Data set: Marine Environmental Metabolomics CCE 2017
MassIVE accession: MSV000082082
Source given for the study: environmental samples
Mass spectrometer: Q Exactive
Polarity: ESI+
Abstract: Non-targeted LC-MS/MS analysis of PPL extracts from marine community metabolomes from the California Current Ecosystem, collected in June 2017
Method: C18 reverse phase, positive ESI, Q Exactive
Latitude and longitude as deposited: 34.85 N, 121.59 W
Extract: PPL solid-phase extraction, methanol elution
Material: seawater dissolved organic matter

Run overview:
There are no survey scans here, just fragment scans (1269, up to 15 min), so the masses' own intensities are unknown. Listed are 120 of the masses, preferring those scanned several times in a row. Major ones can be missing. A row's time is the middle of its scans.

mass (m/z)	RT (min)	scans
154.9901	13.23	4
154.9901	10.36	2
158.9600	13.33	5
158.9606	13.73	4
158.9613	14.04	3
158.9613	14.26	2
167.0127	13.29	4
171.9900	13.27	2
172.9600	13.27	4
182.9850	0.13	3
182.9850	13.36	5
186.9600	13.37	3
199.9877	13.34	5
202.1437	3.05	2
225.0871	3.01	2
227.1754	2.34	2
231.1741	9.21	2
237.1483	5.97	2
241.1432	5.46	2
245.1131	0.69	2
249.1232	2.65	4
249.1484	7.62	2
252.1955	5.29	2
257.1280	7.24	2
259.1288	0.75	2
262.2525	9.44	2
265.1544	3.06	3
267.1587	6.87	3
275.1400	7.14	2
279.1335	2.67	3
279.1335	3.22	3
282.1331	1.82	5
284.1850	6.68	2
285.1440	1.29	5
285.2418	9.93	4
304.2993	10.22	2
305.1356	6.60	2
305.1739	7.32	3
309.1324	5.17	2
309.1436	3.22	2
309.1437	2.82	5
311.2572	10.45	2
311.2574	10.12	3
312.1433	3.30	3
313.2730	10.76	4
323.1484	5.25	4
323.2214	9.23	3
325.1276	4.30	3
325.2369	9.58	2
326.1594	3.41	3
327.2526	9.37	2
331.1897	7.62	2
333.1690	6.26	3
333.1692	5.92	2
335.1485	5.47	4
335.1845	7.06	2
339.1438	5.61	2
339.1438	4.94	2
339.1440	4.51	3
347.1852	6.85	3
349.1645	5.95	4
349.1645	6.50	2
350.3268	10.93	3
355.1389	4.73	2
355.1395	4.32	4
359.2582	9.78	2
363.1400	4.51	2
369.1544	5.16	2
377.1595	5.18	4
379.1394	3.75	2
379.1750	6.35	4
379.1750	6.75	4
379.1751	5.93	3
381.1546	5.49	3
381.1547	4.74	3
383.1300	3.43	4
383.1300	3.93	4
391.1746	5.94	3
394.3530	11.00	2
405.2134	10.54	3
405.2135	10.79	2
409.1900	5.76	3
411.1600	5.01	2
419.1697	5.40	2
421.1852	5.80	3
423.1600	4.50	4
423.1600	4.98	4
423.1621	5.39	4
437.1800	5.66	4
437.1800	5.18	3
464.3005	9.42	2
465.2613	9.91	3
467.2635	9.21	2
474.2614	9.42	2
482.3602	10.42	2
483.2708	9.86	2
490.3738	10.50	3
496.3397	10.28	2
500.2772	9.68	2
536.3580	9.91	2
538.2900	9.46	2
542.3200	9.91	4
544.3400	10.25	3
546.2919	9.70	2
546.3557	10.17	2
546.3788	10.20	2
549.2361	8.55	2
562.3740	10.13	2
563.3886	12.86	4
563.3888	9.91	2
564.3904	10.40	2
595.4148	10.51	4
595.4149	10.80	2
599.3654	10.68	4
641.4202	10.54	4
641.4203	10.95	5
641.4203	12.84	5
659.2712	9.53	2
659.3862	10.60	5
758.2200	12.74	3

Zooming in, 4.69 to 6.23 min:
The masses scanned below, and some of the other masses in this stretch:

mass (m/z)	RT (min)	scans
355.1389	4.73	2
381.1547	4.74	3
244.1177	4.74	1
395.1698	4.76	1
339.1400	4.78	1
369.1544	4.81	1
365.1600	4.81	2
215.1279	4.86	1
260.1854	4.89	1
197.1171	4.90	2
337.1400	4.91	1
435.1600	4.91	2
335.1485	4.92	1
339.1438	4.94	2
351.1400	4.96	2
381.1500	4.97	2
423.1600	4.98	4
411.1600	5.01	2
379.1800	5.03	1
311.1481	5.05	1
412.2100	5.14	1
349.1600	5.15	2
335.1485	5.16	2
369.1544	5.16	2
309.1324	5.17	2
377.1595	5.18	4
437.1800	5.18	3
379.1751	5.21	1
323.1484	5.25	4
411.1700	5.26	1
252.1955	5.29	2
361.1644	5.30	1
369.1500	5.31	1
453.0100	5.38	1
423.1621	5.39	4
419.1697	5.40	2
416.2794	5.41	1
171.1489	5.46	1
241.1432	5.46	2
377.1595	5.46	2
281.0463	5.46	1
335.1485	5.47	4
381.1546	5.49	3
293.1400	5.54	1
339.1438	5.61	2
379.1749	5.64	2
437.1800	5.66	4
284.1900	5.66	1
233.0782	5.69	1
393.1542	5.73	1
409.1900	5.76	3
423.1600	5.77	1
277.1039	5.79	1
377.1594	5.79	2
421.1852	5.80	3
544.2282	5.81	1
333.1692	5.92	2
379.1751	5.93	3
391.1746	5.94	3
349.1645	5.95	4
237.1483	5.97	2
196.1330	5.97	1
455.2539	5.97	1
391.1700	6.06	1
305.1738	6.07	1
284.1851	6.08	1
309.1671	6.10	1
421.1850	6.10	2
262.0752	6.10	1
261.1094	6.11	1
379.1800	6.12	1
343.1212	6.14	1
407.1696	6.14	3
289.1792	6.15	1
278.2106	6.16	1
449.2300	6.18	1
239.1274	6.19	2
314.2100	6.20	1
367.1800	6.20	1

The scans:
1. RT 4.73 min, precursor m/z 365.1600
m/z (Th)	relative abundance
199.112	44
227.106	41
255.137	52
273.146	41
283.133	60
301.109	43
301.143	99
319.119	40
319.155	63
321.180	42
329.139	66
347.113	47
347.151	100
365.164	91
Precursor loses 2 H2O to 329.139, CH2O2 to 319.155, C2H6O to 319.119, CH2O2 + H2O to 301.143. Peaks explained: 329.139 C19H21O5+, 319.155 C18H23O5+, 301.143 C18H21O4+. C19H25O7+; most likely C19H24O7 as [M+H]+. No structure assigned.

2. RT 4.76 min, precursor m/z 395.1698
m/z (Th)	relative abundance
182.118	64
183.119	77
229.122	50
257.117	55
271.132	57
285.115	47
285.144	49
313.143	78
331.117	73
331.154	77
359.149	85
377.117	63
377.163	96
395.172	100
Precursor loses 2 H2O to 359.149, CH2O2 + H2O to 331.154. C20H27O8+; most likely C20H26O8 as [M+H]+. No structure assigned.

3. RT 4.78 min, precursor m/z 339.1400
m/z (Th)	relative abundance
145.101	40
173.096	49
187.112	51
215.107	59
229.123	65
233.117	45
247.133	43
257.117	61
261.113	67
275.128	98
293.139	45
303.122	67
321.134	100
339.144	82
Probably not a sample metabolite as such: calcium adduct ion, CaC17H28O2Cl+.

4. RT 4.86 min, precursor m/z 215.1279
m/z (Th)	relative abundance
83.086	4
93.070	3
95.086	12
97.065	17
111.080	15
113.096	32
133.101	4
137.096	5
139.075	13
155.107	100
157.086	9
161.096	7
Precursor loses C2H4O2 to 155.107. Assigned product ions: 155.107 C9H15O2+, 139.075 C8H11O2+, 113.096 C7H13O+, 111.080 C7H11O+, 97.065 C6H9O+, 95.086 C7H11+. Tentatively 8,10-dioxoundecanoic acid, CC(=O)CC(=O)CCCCCCC(=O)O (C11H18O4, [M+H]+). Likely class: Keto acids and derivatives.
Possible structures for C11H18O4 [M+H]+ (probability): 8,10-dioxoundecanoic acid, CC(=O)CC(=O)CCCCCCC(=O)O 60%; 6,8-dioxononyl acetate, CC(=O)CC(=O)CCCCCOC(C)=O 3%; none of these 37%

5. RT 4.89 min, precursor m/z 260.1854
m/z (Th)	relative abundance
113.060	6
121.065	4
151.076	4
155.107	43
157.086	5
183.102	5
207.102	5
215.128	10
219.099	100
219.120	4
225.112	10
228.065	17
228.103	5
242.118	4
Precursor loses C2H7N to 215.128. Best ion formula, uncertain: C13H26NO4+. The call may need more than this one scan.

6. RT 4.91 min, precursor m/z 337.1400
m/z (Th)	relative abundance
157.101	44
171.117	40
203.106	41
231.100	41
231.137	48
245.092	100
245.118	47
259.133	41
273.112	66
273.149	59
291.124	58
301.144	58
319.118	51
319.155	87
Best ion formula, uncertain: C16H21N2O6+. This scan alone may not settle the call.

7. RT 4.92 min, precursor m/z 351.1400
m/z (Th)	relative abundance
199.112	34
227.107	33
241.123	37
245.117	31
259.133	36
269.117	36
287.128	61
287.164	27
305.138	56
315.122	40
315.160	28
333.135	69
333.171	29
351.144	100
Probably not a sample metabolite as such: calcium adduct ion, CaC18H28O2Cl+.

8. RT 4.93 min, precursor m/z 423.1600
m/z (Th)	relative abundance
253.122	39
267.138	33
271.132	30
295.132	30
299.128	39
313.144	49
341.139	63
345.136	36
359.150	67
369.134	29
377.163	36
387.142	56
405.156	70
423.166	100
Probably not a sample metabolite as such: calcium adduct ion, CaC16H33NO7S+. This scan alone may not settle the call.

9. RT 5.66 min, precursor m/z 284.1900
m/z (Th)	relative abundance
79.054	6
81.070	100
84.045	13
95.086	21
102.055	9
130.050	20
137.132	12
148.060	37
Small ions: 137.132 C10H17+, 95.086 C7H11+, 84.045 C4H6NO+, 81.070 C6H9+, 79.054 C6H7+. No formula scored well. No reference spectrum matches.

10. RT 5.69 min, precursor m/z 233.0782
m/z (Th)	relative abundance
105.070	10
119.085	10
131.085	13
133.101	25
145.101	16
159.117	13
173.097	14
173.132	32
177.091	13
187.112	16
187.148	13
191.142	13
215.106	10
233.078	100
Fragment formulas: 131.085 C10H11+, 119.085 C9H11+, 105.070 C8H9+. C11H14NaO4+; most likely C11H14O4 as [M+Na]+. No structure assigned.

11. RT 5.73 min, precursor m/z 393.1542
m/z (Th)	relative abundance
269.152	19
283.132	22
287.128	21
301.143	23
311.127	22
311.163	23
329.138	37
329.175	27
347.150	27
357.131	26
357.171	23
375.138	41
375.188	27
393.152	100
Precursor loses CH2O2 to 347.150, CH2O2 + H2O to 329.138. C20H25O8+; most likely C20H24O8 as [M+H]+. No structure assigned.

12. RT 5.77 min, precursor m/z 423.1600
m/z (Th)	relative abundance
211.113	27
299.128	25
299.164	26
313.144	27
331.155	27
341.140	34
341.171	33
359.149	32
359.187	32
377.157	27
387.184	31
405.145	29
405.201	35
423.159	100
Reads as metal adduct ion.

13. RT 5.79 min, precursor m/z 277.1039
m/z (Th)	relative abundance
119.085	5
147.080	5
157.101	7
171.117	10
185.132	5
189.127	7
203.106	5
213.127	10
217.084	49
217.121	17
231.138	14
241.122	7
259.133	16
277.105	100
Precursor loses C2H4O2 to 217.084. Assigned product ions: 217.084 C11H14NaO3+, 203.106 C13H15O2+, 157.101 C12H13+, 147.080 C10H11O+. Best ion formula, uncertain: C13H18NaO5+.

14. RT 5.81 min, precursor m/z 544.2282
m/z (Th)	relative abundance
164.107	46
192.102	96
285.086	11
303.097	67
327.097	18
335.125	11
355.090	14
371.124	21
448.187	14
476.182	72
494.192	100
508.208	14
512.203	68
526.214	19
Precursor loses CH4O to 512.203, 2 H2O to 508.208. Fragments: 494.192 C26H28N3O7+, 192.102 C11H14NO2+. C27H34N3O9+; most likely C27H33N3O9 as [M+H]+. No structure assigned.

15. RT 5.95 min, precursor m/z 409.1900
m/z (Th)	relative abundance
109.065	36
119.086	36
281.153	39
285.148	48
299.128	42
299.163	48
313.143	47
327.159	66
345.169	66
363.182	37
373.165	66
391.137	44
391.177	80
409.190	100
Probably not a sample metabolite as such: calcium adduct ion, CaC17H36NO5Cl+.

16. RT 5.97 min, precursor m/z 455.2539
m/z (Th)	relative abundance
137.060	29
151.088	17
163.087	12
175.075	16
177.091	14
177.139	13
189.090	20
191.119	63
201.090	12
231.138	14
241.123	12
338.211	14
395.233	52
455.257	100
Precursor loses C2H4O2 to 395.233. No formula scored well. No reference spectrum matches.

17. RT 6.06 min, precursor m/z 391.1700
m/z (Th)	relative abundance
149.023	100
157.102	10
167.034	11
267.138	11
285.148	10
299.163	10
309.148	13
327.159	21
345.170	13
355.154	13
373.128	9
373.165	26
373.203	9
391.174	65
Probably not a sample metabolite as such: calcium adduct ion, CaC16H33NO5S+.

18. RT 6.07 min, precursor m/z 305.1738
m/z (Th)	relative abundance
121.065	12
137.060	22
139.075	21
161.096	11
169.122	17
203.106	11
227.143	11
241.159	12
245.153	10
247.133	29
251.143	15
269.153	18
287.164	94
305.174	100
Precursor loses H2O to 287.164, 2 H2O to 269.153, 3 H2O to 251.143, CH2O2 + H2O to 241.159. Best ion formula, uncertain: C18H25O4+. This scan alone may not settle the call.

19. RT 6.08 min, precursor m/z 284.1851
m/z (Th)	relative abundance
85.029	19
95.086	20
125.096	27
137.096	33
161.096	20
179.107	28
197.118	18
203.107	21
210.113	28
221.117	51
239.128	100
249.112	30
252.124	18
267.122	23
Precursor loses C2H7N to 239.128. Small ions: 137.096 C9H13O+, 125.096 C8H13O+, 95.086 C7H11+, 85.029 C4H5O2+. Candidate ion formulas, none certain: C15H26NO4+ 0.45. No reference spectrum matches.

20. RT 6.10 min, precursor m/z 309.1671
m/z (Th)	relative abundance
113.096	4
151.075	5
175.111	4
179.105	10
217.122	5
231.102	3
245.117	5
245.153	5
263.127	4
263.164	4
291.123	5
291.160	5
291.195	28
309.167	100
Peaks explained: 217.122 C14H17O2+, 179.105 C9H16NaO2+, 151.075 C9H11O2+, 113.096 C7H13O+. C15H26NaO5+; most likely C15H26O5 as [M+Na]+. No structure assigned.

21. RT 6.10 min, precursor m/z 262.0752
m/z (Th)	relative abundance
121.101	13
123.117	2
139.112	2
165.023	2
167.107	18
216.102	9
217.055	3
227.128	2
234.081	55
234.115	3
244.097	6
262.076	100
Reads as metal adduct ion.

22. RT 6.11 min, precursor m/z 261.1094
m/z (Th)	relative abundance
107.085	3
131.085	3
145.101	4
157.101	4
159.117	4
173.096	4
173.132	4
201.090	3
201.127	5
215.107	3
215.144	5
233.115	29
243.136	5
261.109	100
Precursor loses CO to 233.115. C13H18NaO4+; most likely C13H18O4 as [M+Na]+. No structure assigned. Another ion of the same compound would help confirm this.

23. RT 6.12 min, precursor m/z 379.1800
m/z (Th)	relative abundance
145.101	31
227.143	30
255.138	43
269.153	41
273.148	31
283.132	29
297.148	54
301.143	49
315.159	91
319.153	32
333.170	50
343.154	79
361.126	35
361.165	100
Probably not a sample metabolite as such: calcium adduct ion, CaC16H34NO4Cl+.

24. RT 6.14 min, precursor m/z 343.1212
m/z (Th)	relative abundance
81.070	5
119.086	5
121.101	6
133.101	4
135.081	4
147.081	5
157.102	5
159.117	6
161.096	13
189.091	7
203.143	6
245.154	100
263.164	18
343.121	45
Precursor loses SO3 to 263.164. Peaks explained: 263.164 C16H23O3+, 245.154 C16H21O2+, 189.091 C12H13O2+, 161.096 C11H13O+. C16H23O6S+; most likely C16H22O6S as [M+H]+. No structure assigned.

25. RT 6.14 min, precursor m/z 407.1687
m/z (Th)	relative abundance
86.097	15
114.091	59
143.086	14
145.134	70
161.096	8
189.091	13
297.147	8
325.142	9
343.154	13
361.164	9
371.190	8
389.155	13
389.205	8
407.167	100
Reads as metal adduct ion.

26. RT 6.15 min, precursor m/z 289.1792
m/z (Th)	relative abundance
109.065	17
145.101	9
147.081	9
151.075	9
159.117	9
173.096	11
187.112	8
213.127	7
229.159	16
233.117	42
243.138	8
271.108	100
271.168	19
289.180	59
Precursor loses H2O to 271.168, C4H8 to 233.117, C2H4O2 to 229.159. Fragment formulas: 233.117 C14H17O3+, 229.159 C16H21O+, 173.096 C12H13O+, 151.075 C9H11O2+, 147.081 C10H11O+, 109.065 C7H9O+. Best ion formula, uncertain: C18H25O3+.

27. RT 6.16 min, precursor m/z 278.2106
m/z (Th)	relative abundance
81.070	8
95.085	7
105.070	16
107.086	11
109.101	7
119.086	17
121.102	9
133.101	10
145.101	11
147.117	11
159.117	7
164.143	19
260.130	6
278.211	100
Peaks explained: 164.143 C11H18N+, 147.117 C11H15+, 121.102 C9H13+, 119.086 C9H11+, 107.086 C8H11+, 105.070 C8H9+. C17H28NO2+; most likely C17H27NO2 as [M+H]+. No structure assigned.

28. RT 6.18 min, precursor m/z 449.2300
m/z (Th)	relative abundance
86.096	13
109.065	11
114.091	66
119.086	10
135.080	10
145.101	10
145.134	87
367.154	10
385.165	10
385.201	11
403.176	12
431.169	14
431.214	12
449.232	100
Small ions: 145.134 C7H17N2O+, 135.080 C9H11O+, 114.091 C6H12NO+, 109.065 C7H9O+, 86.096 C5H12N+. No formula scored well. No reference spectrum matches.

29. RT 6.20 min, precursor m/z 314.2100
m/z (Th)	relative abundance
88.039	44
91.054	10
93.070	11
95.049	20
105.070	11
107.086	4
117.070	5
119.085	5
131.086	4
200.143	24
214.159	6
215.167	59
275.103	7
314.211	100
Assigned ions: 200.143 C14H18N+, 88.039 C3H6NO2+. Best ion formula, uncertain: C20H28NO2+.

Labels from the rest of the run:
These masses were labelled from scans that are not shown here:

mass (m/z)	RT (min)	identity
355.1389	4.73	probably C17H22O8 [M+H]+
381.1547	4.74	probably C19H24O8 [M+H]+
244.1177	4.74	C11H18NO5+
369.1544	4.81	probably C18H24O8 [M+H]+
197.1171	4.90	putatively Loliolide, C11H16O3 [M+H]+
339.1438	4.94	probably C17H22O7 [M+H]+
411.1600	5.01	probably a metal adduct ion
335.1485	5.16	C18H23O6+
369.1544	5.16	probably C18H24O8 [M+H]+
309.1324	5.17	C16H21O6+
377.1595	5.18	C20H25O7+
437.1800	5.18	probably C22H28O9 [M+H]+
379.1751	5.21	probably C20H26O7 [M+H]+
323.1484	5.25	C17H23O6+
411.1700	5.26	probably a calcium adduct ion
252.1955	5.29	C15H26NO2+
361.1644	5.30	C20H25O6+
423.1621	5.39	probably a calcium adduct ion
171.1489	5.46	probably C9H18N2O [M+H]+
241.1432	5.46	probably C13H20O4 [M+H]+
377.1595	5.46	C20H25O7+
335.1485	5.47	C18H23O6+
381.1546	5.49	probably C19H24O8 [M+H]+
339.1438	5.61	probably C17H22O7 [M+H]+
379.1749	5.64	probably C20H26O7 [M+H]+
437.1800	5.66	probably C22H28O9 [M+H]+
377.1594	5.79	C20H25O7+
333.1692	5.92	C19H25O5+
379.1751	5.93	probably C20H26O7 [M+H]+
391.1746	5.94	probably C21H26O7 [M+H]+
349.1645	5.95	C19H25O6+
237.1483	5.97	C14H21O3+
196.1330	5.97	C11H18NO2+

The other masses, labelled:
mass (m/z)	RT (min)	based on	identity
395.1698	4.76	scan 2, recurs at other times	probably C20H26O8 [M+H]+ (perhaps background, or a peak's tail)
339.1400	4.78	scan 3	probably a calcium adduct ion
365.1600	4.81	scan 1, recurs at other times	probably C19H24O7 [M+H]+ (perhaps background, or a peak's tail)
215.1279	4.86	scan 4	tentatively 8,10-dioxoundecanoic acid, C11H18O4 [M+H]+
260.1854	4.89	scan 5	tentatively C13H26NO4+
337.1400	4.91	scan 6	tentatively C16H21N2O6+
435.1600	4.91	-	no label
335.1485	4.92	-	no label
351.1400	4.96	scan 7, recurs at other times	probably a calcium adduct ion (perhaps background, or a peak's tail)
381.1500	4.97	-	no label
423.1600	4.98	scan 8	probably a calcium adduct ion
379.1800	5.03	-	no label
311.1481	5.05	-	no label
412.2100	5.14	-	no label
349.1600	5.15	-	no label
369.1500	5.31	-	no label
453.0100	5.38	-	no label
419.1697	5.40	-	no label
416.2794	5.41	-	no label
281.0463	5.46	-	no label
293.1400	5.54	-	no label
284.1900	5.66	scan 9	no label
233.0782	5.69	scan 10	probably C11H14O4 [M+Na]+
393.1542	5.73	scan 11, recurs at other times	probably C20H24O8 [M+H]+ (perhaps background, or a peak's tail)
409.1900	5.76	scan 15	probably a calcium adduct ion
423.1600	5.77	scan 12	probably a metal adduct ion
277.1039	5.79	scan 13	tentatively C13H18NaO5+
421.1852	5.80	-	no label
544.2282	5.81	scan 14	probably C27H33N3O9 [M+H]+
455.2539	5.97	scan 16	no label
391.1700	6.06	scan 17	probably a calcium adduct ion
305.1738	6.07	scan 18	tentatively C18H25O4+
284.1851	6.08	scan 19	no label
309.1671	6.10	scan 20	probably C15H26O5 [M+Na]+
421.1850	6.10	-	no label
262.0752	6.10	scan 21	probably a metal adduct ion
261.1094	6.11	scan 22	probably C13H18O4 [M+Na]+
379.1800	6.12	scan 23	probably a calcium adduct ion
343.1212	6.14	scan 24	probably C16H22O6S [M+H]+
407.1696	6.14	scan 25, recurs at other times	probably a metal adduct ion (perhaps background, or a peak's tail)
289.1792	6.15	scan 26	tentatively C18H25O3+
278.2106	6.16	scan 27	probably C17H27NO2 [M+H]+
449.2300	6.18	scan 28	no label
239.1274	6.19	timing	probably [M+H]+ of the molecule that gives 261.1094 (C13H18O4)
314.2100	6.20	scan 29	tentatively C20H28NO2+
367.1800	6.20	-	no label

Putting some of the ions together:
- At 6.11 min, 2 masses probably come from one molecule, C13H18O4: 261.1094 [M+Na]+ and 239.1274 [M+H]+.